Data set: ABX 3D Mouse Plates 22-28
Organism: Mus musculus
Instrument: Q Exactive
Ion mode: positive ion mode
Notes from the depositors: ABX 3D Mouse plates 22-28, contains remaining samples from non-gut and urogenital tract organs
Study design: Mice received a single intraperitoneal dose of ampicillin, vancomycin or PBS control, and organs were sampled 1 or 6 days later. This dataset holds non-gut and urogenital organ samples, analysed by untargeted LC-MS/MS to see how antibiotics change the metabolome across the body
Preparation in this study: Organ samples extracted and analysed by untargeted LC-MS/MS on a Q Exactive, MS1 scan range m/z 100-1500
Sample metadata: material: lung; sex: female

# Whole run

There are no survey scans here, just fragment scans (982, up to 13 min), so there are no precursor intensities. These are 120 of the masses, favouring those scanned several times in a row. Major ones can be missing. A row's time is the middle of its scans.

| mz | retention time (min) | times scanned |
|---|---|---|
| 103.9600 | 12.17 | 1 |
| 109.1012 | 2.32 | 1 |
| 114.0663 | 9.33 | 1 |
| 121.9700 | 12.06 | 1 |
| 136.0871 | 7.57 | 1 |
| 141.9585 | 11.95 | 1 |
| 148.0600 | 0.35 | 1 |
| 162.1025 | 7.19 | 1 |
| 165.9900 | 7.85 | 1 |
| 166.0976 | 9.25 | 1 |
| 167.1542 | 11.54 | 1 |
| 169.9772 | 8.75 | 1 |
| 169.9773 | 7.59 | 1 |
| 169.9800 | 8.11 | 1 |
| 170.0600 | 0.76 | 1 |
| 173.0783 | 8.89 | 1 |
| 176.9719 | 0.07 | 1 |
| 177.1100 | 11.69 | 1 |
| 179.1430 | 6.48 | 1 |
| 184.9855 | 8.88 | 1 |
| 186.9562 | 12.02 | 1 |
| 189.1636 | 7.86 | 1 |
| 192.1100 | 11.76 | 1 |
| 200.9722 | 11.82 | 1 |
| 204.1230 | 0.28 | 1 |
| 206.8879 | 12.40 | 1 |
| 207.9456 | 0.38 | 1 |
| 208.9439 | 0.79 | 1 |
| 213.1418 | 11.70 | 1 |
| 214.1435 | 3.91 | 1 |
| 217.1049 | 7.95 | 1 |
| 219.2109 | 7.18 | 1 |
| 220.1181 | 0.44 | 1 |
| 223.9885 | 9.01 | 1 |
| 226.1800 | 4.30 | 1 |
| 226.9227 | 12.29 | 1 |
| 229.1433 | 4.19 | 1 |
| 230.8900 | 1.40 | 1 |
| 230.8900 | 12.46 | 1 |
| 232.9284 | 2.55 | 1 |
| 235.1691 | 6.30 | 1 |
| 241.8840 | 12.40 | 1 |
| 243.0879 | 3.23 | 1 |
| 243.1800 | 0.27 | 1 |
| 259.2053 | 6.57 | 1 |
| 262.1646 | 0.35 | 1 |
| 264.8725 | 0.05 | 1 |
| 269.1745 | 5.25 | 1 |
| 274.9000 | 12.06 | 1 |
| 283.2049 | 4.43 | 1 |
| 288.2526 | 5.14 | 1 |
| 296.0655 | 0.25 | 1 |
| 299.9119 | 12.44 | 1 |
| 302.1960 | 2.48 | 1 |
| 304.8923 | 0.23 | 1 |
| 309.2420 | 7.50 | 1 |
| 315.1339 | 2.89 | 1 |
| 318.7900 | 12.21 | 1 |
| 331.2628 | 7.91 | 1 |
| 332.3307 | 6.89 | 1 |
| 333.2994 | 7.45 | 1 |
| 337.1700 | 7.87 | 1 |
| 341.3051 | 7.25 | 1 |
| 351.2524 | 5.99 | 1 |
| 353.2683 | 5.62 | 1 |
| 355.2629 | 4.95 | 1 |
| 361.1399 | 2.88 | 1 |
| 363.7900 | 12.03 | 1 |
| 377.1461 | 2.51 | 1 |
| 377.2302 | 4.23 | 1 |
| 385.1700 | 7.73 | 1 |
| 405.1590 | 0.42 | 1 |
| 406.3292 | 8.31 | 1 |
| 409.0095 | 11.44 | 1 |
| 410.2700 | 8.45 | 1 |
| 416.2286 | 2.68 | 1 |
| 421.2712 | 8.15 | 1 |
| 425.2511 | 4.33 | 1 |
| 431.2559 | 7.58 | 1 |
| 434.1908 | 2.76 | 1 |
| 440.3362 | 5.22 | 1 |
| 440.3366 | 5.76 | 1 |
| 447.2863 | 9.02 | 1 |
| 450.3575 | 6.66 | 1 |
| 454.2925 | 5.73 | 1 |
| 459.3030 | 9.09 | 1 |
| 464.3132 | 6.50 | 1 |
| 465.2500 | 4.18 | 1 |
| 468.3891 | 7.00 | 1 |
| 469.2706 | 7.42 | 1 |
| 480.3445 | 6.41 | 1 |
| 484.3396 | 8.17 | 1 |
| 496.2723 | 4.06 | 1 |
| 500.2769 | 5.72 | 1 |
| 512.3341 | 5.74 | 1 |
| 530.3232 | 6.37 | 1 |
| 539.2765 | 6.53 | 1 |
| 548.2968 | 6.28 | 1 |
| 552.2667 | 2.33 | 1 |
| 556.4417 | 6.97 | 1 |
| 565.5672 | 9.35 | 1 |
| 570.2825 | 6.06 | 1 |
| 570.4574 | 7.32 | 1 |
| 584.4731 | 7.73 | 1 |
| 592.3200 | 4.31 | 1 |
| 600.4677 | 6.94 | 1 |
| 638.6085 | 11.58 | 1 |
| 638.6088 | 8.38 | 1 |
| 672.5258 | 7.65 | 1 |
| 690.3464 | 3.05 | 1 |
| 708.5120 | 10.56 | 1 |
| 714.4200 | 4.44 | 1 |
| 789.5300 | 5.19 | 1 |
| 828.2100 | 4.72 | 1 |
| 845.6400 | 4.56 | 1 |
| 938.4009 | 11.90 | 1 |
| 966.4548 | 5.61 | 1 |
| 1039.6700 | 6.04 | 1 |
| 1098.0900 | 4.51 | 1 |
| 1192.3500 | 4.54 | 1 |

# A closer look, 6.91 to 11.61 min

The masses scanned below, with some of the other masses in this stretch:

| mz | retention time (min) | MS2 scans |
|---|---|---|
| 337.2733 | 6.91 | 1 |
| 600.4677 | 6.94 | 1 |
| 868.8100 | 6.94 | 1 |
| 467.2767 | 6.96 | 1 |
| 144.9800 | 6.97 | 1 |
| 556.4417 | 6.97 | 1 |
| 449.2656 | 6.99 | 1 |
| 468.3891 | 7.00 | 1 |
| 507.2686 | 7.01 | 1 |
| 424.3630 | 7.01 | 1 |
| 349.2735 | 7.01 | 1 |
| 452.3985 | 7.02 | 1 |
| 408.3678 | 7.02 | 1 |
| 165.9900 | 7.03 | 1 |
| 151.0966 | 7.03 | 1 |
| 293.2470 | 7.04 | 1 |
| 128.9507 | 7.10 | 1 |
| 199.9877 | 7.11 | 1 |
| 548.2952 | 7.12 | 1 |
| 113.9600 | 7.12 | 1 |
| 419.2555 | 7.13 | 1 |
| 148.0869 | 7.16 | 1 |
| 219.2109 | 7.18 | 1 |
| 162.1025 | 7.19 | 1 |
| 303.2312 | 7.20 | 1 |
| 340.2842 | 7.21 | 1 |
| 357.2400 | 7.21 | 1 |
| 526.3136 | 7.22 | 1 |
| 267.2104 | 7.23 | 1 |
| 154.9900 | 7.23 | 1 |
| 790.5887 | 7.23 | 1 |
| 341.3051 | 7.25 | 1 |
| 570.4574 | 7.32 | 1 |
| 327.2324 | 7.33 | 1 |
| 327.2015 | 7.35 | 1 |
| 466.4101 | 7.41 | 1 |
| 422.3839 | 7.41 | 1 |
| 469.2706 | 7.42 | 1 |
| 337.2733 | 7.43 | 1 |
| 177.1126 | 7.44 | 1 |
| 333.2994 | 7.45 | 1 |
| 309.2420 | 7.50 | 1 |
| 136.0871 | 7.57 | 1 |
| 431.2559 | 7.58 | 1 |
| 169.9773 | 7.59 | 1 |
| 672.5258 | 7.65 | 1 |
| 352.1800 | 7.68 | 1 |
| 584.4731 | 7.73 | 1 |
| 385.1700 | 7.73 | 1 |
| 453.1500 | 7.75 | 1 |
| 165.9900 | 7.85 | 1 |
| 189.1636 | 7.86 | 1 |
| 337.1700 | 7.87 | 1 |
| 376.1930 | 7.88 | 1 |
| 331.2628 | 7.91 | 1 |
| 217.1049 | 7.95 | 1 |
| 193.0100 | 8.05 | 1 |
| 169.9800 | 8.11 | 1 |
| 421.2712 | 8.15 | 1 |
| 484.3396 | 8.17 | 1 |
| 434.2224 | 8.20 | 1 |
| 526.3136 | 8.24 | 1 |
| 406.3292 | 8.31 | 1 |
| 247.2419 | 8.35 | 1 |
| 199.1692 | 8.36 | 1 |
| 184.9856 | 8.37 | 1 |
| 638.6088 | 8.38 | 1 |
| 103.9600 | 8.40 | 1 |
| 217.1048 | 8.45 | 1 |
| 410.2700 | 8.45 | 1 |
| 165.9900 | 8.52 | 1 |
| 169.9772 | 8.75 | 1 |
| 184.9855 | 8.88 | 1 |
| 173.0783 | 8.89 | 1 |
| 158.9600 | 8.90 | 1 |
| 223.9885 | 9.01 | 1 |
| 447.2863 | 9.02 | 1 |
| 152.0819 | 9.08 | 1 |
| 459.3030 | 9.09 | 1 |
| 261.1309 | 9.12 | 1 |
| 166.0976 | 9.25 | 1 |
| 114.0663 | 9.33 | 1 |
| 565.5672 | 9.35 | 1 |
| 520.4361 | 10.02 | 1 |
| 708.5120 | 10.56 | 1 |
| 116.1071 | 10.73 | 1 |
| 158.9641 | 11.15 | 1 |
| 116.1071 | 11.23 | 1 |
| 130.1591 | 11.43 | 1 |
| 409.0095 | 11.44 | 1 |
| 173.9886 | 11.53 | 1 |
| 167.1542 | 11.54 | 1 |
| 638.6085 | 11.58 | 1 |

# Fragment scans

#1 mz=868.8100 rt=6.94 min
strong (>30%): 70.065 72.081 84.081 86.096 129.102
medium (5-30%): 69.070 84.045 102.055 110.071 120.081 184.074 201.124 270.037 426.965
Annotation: By mass alone: 129.102 C6H13N2O+, 120.081 C8H10N+, 110.071 C5H8N3+, 102.055 C4H8NO2+, 86.096 C5H12N+, 84.081 C5H10N+, 84.045 C4H6NO+, 72.081 C4H10N+, 70.065 C4H8N+, 69.070 C5H9+. Commonly read as 84.081 (lysine or pipecolate immonium), 70.065 (proline immonium), though other structures fit.

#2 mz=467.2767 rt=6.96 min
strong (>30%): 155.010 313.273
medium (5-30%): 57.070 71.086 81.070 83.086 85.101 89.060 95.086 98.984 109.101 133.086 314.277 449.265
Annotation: Best ion formula, uncertain: C22H44O8P+. Confidence 0.68.
Annotated peaks:
m/z 449.265 C22H42O7P+
m/z 313.273 C19H37O3+
m/z 155.010 C3H8O5P+
m/z 133.086 C6H13O3+
m/z 109.101 C8H13+
m/z 98.984 H4O4P+
m/z 95.086 C7H11+
m/z 89.060 C4H9O2+
m/z 85.101 C6H13+
m/z 83.086 C6H11+
m/z 81.070 C6H9+
m/z 71.086 C5H11+
m/z 57.070 C4H9+

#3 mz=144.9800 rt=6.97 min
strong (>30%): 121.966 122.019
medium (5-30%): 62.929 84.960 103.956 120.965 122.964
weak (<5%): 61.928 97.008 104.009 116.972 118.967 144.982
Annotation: Reads as inorganic or metal-containing ion. Confidence 0.80.

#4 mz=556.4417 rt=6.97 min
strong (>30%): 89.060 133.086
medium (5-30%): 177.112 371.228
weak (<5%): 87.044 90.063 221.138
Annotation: Likely Octaethylene glycol monododecyl ether, CCCCCCCCCCCCOCCOCCOCCOCCOCCOCCOCCOCCO or a close isomer (C28H58O9, [M+NH4]+). Confidence 0.74. Class: Organooxygen compounds.
Annotated peaks:
m/z 371.228 C16H35O9+
m/z 177.112 C8H17O4+
m/z 133.086 C6H13O3+
m/z 89.060 C4H9O2+

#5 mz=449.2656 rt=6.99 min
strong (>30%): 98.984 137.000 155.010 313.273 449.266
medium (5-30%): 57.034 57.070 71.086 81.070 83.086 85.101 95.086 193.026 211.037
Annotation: Best ion formula, uncertain: C22H42O7P+. Another ion of the same compound would help confirm this. Confidence 0.67.
Annotated peaks:
m/z 449.266 C22H42O7P+ precursor
m/z 313.273 C19H37O3+
m/z 211.037 C6H12O6P+
m/z 193.026 C6H10O5P+
m/z 155.010 C3H8O5P+
m/z 137.000 C3H6O4P+
m/z 98.984 H4O4P+
m/z 95.086 C7H11+
m/z 85.101 C6H13+
m/z 83.086 C6H11+
m/z 81.070 C6H9+
m/z 71.086 C5H11+
m/z 57.070 C4H9+
m/z 57.034 C3H5O+

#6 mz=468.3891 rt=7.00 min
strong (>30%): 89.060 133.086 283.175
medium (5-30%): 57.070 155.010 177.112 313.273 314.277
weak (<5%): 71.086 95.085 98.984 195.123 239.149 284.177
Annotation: Likely formula C24H50O7 ([M+NH4]+, ion C24H54NO7+). Confidence 0.83. Class: Organooxygen compounds.
Chance of each structure for C24H50O7 [M+NH4]+:
Hexaethylene glycol monododecyl ether, CCCCCCCCCCCCOCCOCCOCCOCCOCCOCCO: 0.38
CCCCCCCCCCC(C)OCCOCCOCCOCCOCCOCCO (in silico): 0.05
something else: 0.57
Annotated peaks:
m/z 283.175 C12H27O7+
m/z 57.070 C4H9+

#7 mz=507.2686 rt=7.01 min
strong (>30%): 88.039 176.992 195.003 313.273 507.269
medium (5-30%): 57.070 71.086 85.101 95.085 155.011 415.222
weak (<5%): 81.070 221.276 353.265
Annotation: Likely the lipid LPG 16:0 (C22H45O9P, [M+Na]+). Confidence 0.76.
Annotated peaks:
m/z 507.269 C22H45NaO9P+ precursor
m/z 415.222 C19H37NaO6P+
m/z 313.273 C19H37O3+
m/z 195.003 C3H9NaO6P+
m/z 176.992 C3H7NaO5P+
m/z 95.085 C7H11+
m/z 85.101 C6H13+
m/z 71.086 C5H11+
m/z 57.070 C4H9+

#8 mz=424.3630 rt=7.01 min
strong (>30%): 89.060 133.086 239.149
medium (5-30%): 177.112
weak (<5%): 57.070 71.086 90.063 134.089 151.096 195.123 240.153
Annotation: Likely Laureth-5, CCCCCCCCCCCCOCCOCCOCCOCCOCCO or a close isomer (C22H46O6, [M+NH4]+). Confidence 0.78. Class: Organooxygen compounds.
Chance of each structure for C22H46O6 [M+NH4]+:
Laureth-5, CCCCCCCCCCCCOCCOCCOCCOCCOCCO: 0.49
CCCCCCCCCCC(C)OCCOCCOCCOCCOCCO: 0.17
CCCCCCCCCC(CC)OCCOCCOCCOCCOCCO: 0.09
CCCCCCCC(CCCC)OCCOCCOCCOCCOCCO: 0.04
something else: 0.21
Annotated peaks:
m/z 239.149 C10H23O6+
m/z 195.123 C8H19O5+
m/z 151.096 C6H15O4+

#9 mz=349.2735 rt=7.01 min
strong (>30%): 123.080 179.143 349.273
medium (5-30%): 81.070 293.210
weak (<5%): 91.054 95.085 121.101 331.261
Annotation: Ion formula C22H37O3+; adduct and structure open. Confidence 0.99.
Annotated peaks:
m/z 349.273 C22H37O3+ precursor
m/z 293.210 C18H29O3+
m/z 179.143 C12H19O+
m/z 123.080 C8H11O+
m/z 121.101 C9H13+
m/z 95.085 C7H11+
m/z 91.054 C7H7+
m/z 81.070 C6H9+

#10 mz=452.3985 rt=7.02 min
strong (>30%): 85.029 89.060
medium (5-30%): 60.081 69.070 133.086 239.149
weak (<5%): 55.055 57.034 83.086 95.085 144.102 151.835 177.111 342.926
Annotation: By mass alone: 133.086 C6H13O3+, 89.060 C4H9O2+, 85.029 C4H5O2+, 69.070 C5H9+, 60.081 C3H10N+. Commonly read as 133.086 (polyethylene glycol unit), 89.060 (polyethylene glycol unit), 85.029 (the acylcarnitine marker), though other structures fit.

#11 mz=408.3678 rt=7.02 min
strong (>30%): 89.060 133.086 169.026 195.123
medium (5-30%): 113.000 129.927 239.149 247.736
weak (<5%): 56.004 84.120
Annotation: Best ion formula, uncertain: C22H50NO5+. Confidence 0.66. Class: Organooxygen compounds.
Chance of each structure for C22H46O5 [M+NH4]+:
2-[2-[2-(2-tetradecoxyethoxy)ethoxy]ethoxy]ethanol, CCCCCCCCCCCCCCOCCOCCOCCOCCO: 0.28
CCCCCCCCCCCCC(C)OCCOCCOCCOCCO (in silico): 0.03
something else: 0.69
Annotated peaks:
m/z 195.123 C8H19O5+

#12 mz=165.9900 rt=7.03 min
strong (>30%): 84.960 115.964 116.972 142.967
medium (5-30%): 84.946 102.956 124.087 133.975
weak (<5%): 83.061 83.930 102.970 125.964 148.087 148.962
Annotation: Reads as inorganic or metal-containing ion. Confidence 0.80.

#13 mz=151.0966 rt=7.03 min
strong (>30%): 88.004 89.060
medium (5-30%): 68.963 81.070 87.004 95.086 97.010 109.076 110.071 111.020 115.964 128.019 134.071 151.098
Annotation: [M+H]+ of C6H14O4; best candidate, uncertain: Triethylene glycol, OCCOCCOCCO.

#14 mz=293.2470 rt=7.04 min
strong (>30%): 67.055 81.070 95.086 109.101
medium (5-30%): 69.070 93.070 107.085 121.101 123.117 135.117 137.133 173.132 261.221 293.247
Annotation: Tentatively the lipid FA 18:3 methyl ester (C19H32O2, [M+H]+). Confidence 0.59.
Annotated peaks:
m/z 293.247 C19H33O2+ precursor
m/z 261.221 C18H29O+
m/z 137.133 C10H17+
m/z 135.117 C10H15+
m/z 123.117 C9H15+
m/z 121.101 C9H13+
m/z 109.101 C8H13+
m/z 107.085 C8H11+
m/z 95.086 C7H11+
m/z 93.070 C7H9+
m/z 81.070 C6H9+
m/z 69.070 C5H9+
m/z 67.055 C5H7+

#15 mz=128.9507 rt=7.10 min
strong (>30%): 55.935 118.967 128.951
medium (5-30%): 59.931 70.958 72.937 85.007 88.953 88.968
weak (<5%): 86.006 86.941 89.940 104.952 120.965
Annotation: Reads as inorganic or metal-containing ion. Confidence 0.80.

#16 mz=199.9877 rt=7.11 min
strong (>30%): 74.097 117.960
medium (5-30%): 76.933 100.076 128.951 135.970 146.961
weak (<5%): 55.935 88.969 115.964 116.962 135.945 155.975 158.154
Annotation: Reads as inorganic or metal-containing ion. Confidence 0.80.

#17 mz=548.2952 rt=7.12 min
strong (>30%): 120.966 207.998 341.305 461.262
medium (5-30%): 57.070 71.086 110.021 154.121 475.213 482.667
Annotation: Tentatively the lipid LPS 18:0 (C24H48NO9P, [M+Na]+). Confidence 0.60.
Annotated peaks:
m/z 341.305 C21H41O3+
m/z 207.998 C3H8NNaO6P+
m/z 154.121 C7H17NNaO+
m/z 110.021 C3H5NNaO2+
m/z 71.086 C5H11+
m/z 57.070 C4H9+

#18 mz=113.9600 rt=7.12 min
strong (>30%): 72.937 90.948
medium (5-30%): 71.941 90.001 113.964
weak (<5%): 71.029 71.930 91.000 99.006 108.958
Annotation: Reads as inorganic or metal-containing ion. Confidence 0.80.

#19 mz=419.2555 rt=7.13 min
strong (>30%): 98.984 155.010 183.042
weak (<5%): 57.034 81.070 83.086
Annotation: Formula candidates: C21H40O6P+ 0.70; C26H36NaO3+ 0.13. Top candidate: [M+H]+ of C21H39O6P. If C21H40O6P+: peaks explained: 183.042 C5H12O5P+, 155.010 C3H8O5P+, 98.984 H4O4P+, 81.070 C6H9+.

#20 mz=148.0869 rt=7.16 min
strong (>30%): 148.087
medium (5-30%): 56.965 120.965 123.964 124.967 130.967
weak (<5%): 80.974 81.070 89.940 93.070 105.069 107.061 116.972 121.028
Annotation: Ion formula C8H10N3+; adduct and structure open. A better scan would help confirm this.

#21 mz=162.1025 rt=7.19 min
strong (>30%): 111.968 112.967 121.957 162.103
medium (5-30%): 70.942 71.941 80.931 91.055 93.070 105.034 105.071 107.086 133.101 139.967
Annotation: Reads as inorganic or metal-containing ion. Confidence 0.80.

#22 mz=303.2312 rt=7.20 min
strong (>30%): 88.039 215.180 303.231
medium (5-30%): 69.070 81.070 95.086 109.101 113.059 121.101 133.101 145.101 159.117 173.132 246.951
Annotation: Ion formula C20H31O2+; adduct and structure open. Confidence 1.00.
Annotated peaks:
m/z 303.231 C20H31O2+ precursor
m/z 215.180 C16H23+
m/z 173.132 C13H17+
m/z 159.117 C12H15+
m/z 145.101 C11H13+
m/z 133.101 C10H13+
m/z 121.101 C9H13+
m/z 113.059 C6H9O2+
m/z 109.101 C8H13+
m/z 95.086 C7H11+
m/z 81.070 C6H9+
m/z 69.070 C5H9+

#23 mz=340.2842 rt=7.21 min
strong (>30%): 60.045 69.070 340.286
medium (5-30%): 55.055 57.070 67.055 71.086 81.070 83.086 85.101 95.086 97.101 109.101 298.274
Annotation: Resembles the [M+H-H2O]+ spectrum of MG 18:1 (m/z 339.2894); the precursor differs by +N -CH. Ion formula C20H38NO3+. Treat the relationship as a lead only.
Annotated peaks:
m/z 340.286 C20H38NO3+ precursor
m/z 109.101 C8H13+
m/z 97.101 C7H13+
m/z 95.086 C7H11+
m/z 85.101 C6H13+
m/z 83.086 C6H11+
m/z 81.070 C6H9+
m/z 71.086 C5H11+
m/z 69.070 C5H9+
m/z 67.055 C5H7+
m/z 57.070 C4H9+
m/z 55.055 C4H7+

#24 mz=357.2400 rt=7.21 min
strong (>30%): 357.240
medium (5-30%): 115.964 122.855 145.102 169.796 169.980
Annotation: Best ion formula, uncertain: C18H38KO4+. Another ion of the same compound would help confirm this.

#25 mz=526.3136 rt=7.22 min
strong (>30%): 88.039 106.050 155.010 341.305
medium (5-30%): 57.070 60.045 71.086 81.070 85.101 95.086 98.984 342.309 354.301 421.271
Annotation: Tentatively the lipid LPS 18:0 (C24H48NO9P, [M+H]+). Confidence 0.70.
Annotated peaks:
m/z 421.271 C21H42O6P+
m/z 354.301 C21H40NO3+
m/z 341.305 C21H41O3+
m/z 155.010 C3H8O5P+
m/z 106.050 C3H8NO3+
m/z 98.984 H4O4P+
m/z 95.086 C7H11+
m/z 88.039 C3H6NO2+
m/z 85.101 C6H13+
m/z 81.070 C6H9+
m/z 71.086 C5H11+
m/z 60.045 C2H6NO+
m/z 57.070 C4H9+

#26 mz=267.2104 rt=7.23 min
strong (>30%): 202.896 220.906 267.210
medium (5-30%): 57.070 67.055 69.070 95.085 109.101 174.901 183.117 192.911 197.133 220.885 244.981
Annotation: Ion formula C20H27+; adduct and structure open. A better scan would help confirm this. Some main peaks are unassigned, so the spectrum may be mixed.

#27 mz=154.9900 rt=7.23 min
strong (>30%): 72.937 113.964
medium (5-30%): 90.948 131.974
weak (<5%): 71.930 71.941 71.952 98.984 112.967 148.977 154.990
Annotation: Reads as inorganic or metal-containing ion. Confidence 0.80.

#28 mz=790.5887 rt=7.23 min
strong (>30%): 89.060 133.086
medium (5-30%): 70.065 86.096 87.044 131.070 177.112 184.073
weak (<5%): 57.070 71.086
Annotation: By mass alone: 133.086 C6H13O3+, 131.070 C6H11O3+, 89.060 C4H9O2+, 87.044 C4H7O2+, 86.096 C5H12N+, 70.065 C4H8N+. Commonly read as 133.086 (polyethylene glycol unit), 89.060 (polyethylene glycol unit), though other structures fit.

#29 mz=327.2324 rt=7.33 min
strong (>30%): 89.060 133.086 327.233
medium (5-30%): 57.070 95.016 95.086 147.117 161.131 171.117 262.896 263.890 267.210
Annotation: Ion formula C22H31O2+; adduct and structure open. A better scan would help confirm this. Confidence 0.93.
Annotated peaks:
m/z 327.233 C22H31O2+ precursor
m/z 267.210 C20H27+
m/z 171.117 C13H15+
m/z 147.117 C11H15+
m/z 95.086 C7H11+
m/z 57.070 C4H9+

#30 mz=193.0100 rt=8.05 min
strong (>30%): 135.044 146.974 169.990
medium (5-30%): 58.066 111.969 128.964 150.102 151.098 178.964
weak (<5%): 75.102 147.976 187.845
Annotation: Reads as inorganic or metal-containing ion. Confidence 0.80.

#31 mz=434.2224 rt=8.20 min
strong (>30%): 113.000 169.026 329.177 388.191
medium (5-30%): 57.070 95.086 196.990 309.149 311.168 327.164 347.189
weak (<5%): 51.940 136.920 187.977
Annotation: By mass alone: 95.086 C7H11+, 57.070 C4H9+.

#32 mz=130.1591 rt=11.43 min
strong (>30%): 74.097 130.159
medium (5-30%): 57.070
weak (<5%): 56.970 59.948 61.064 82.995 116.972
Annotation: Ion formula C8H20N+; adduct and structure open. Confidence 1.00. Class: Organonitrogen compounds.
Annotated peaks:
m/z 130.159 C8H20N+ precursor
m/z 74.097 C4H12N+
m/z 57.070 C4H9+

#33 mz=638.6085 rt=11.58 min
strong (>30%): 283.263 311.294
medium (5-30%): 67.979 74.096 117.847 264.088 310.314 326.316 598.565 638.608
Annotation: Ion formula C40H80NO4+; adduct and structure open. Confidence 0.95.
Annotated peaks:
m/z 638.608 C40H80NO4+ precursor
m/z 311.294 C20H39O2+
m/z 283.263 C18H35O2+

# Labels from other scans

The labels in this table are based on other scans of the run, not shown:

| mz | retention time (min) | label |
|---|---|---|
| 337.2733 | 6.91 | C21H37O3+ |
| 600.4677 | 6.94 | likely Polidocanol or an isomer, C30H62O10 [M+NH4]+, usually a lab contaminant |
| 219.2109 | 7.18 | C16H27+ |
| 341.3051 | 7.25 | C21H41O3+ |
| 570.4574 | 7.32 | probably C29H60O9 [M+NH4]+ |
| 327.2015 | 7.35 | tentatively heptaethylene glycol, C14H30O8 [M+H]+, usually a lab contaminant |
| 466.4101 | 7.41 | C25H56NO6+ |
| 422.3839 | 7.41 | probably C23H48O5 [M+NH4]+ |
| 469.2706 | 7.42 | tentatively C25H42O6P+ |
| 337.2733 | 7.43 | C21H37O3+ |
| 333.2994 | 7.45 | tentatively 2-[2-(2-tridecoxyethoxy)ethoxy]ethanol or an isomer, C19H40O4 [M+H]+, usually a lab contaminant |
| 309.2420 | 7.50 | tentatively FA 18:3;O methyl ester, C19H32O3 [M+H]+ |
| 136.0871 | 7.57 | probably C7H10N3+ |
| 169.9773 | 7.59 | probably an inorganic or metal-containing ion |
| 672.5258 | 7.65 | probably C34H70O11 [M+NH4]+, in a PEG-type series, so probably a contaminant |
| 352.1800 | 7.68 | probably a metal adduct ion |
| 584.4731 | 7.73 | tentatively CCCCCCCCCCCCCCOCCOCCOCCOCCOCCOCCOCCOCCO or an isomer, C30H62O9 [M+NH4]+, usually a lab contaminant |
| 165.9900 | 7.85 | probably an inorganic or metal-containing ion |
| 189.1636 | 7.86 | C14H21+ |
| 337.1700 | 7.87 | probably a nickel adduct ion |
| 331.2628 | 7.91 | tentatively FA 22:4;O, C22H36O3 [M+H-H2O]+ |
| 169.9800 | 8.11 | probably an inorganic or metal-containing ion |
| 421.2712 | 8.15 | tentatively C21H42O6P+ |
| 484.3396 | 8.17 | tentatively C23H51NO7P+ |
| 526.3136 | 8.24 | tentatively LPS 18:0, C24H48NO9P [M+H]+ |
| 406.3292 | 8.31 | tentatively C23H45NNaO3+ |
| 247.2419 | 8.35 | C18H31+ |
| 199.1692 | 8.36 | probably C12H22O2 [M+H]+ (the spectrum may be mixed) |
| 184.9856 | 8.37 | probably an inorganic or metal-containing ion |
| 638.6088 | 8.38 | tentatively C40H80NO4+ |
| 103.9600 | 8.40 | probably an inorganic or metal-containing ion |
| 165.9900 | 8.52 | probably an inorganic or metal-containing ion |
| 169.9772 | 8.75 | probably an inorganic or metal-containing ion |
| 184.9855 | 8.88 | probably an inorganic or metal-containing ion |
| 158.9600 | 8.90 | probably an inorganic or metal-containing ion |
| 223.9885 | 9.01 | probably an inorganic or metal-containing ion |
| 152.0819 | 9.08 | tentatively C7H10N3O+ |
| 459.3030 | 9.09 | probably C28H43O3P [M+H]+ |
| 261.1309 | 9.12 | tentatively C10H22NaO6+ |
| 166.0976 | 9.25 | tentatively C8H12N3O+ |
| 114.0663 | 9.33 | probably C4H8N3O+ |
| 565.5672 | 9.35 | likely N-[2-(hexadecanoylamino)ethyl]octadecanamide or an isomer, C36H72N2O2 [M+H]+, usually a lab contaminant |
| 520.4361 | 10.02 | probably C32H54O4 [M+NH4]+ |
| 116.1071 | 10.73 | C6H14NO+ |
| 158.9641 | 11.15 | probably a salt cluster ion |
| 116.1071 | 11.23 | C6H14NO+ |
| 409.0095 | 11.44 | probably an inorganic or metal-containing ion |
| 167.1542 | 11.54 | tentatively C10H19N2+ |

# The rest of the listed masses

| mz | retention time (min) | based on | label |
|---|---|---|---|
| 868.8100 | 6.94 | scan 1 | not assigned |
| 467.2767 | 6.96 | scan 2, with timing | probably [M+H-H2O]+ of the molecule that gives 507.2686 (likely LPG 16:0) |
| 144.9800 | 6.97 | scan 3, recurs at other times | probably an inorganic or metal-containing ion (perhaps background, or a peak's tail) |
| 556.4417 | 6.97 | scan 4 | likely Octaethylene glycol monododecyl ether or an isomer, C28H58O9 [M+NH4]+, usually a lab contaminant |
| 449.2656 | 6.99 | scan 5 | tentatively C22H42O7P+ |
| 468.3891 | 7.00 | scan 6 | probably C24H50O7 [M+NH4]+, in a PEG-type series, so probably a contaminant |
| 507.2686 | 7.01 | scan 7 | likely LPG 16:0, C22H45O9P [M+Na]+ |
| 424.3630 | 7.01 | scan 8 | likely Laureth-5 or an isomer, C22H46O6 [M+NH4]+, usually a lab contaminant |
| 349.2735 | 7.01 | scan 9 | C22H37O3+ |
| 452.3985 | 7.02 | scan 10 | not assigned |
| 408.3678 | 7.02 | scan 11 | tentatively C22H50NO5+ |
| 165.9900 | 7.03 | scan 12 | probably an inorganic or metal-containing ion |
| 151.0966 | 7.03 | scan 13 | tentatively Triethylene glycol, C6H14O4 [M+H]+, usually a lab contaminant |
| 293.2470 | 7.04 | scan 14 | tentatively FA 18:3 methyl ester, C19H32O2 [M+H]+ |
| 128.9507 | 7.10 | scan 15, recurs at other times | probably an inorganic or metal-containing ion (perhaps background, or a peak's tail) |
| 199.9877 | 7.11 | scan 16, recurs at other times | probably an inorganic or metal-containing ion (perhaps background, or a peak's tail) |
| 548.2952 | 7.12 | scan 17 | tentatively LPS 18:0, C24H48NO9P [M+Na]+ |
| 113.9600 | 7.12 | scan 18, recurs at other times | probably an inorganic or metal-containing ion (perhaps background, or a peak's tail) |
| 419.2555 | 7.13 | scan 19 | not assigned |
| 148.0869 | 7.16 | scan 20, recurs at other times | probably C8H10N3+ (perhaps background, or a peak's tail) |
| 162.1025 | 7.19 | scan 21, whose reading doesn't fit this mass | not assigned |
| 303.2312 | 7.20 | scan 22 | C20H31O2+ |
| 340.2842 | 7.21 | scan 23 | C20H38NO3+ |
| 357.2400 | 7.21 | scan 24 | tentatively C18H38KO4+ |
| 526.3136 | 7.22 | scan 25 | tentatively LPS 18:0, C24H48NO9P [M+H]+ |
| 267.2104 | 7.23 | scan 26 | probably C20H27+ (the spectrum may be mixed) |
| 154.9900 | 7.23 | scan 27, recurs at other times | probably an inorganic or metal-containing ion (perhaps background, or a peak's tail) |
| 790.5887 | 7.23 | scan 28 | not assigned |
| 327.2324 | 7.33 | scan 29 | probably C22H31O2+ |
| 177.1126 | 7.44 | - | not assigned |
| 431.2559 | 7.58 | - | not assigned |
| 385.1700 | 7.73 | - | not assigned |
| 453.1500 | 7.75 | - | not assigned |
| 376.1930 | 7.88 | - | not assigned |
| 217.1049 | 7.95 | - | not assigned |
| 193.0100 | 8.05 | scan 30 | probably an inorganic or metal-containing ion |
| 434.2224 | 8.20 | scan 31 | not assigned |
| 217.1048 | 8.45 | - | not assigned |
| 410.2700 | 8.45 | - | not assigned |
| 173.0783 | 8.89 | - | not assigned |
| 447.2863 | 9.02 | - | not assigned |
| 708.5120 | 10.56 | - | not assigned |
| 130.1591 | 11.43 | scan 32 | C8H20N+ |
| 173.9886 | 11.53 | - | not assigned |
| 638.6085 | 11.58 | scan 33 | C40H80NO4+ |

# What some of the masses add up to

- At 7.01 min, 2 masses probably come from one molecule, likely LPG 16:0 (C22H45O9P): 507.2686 [M+Na]+ and 467.2767 [M+H-H2O]+.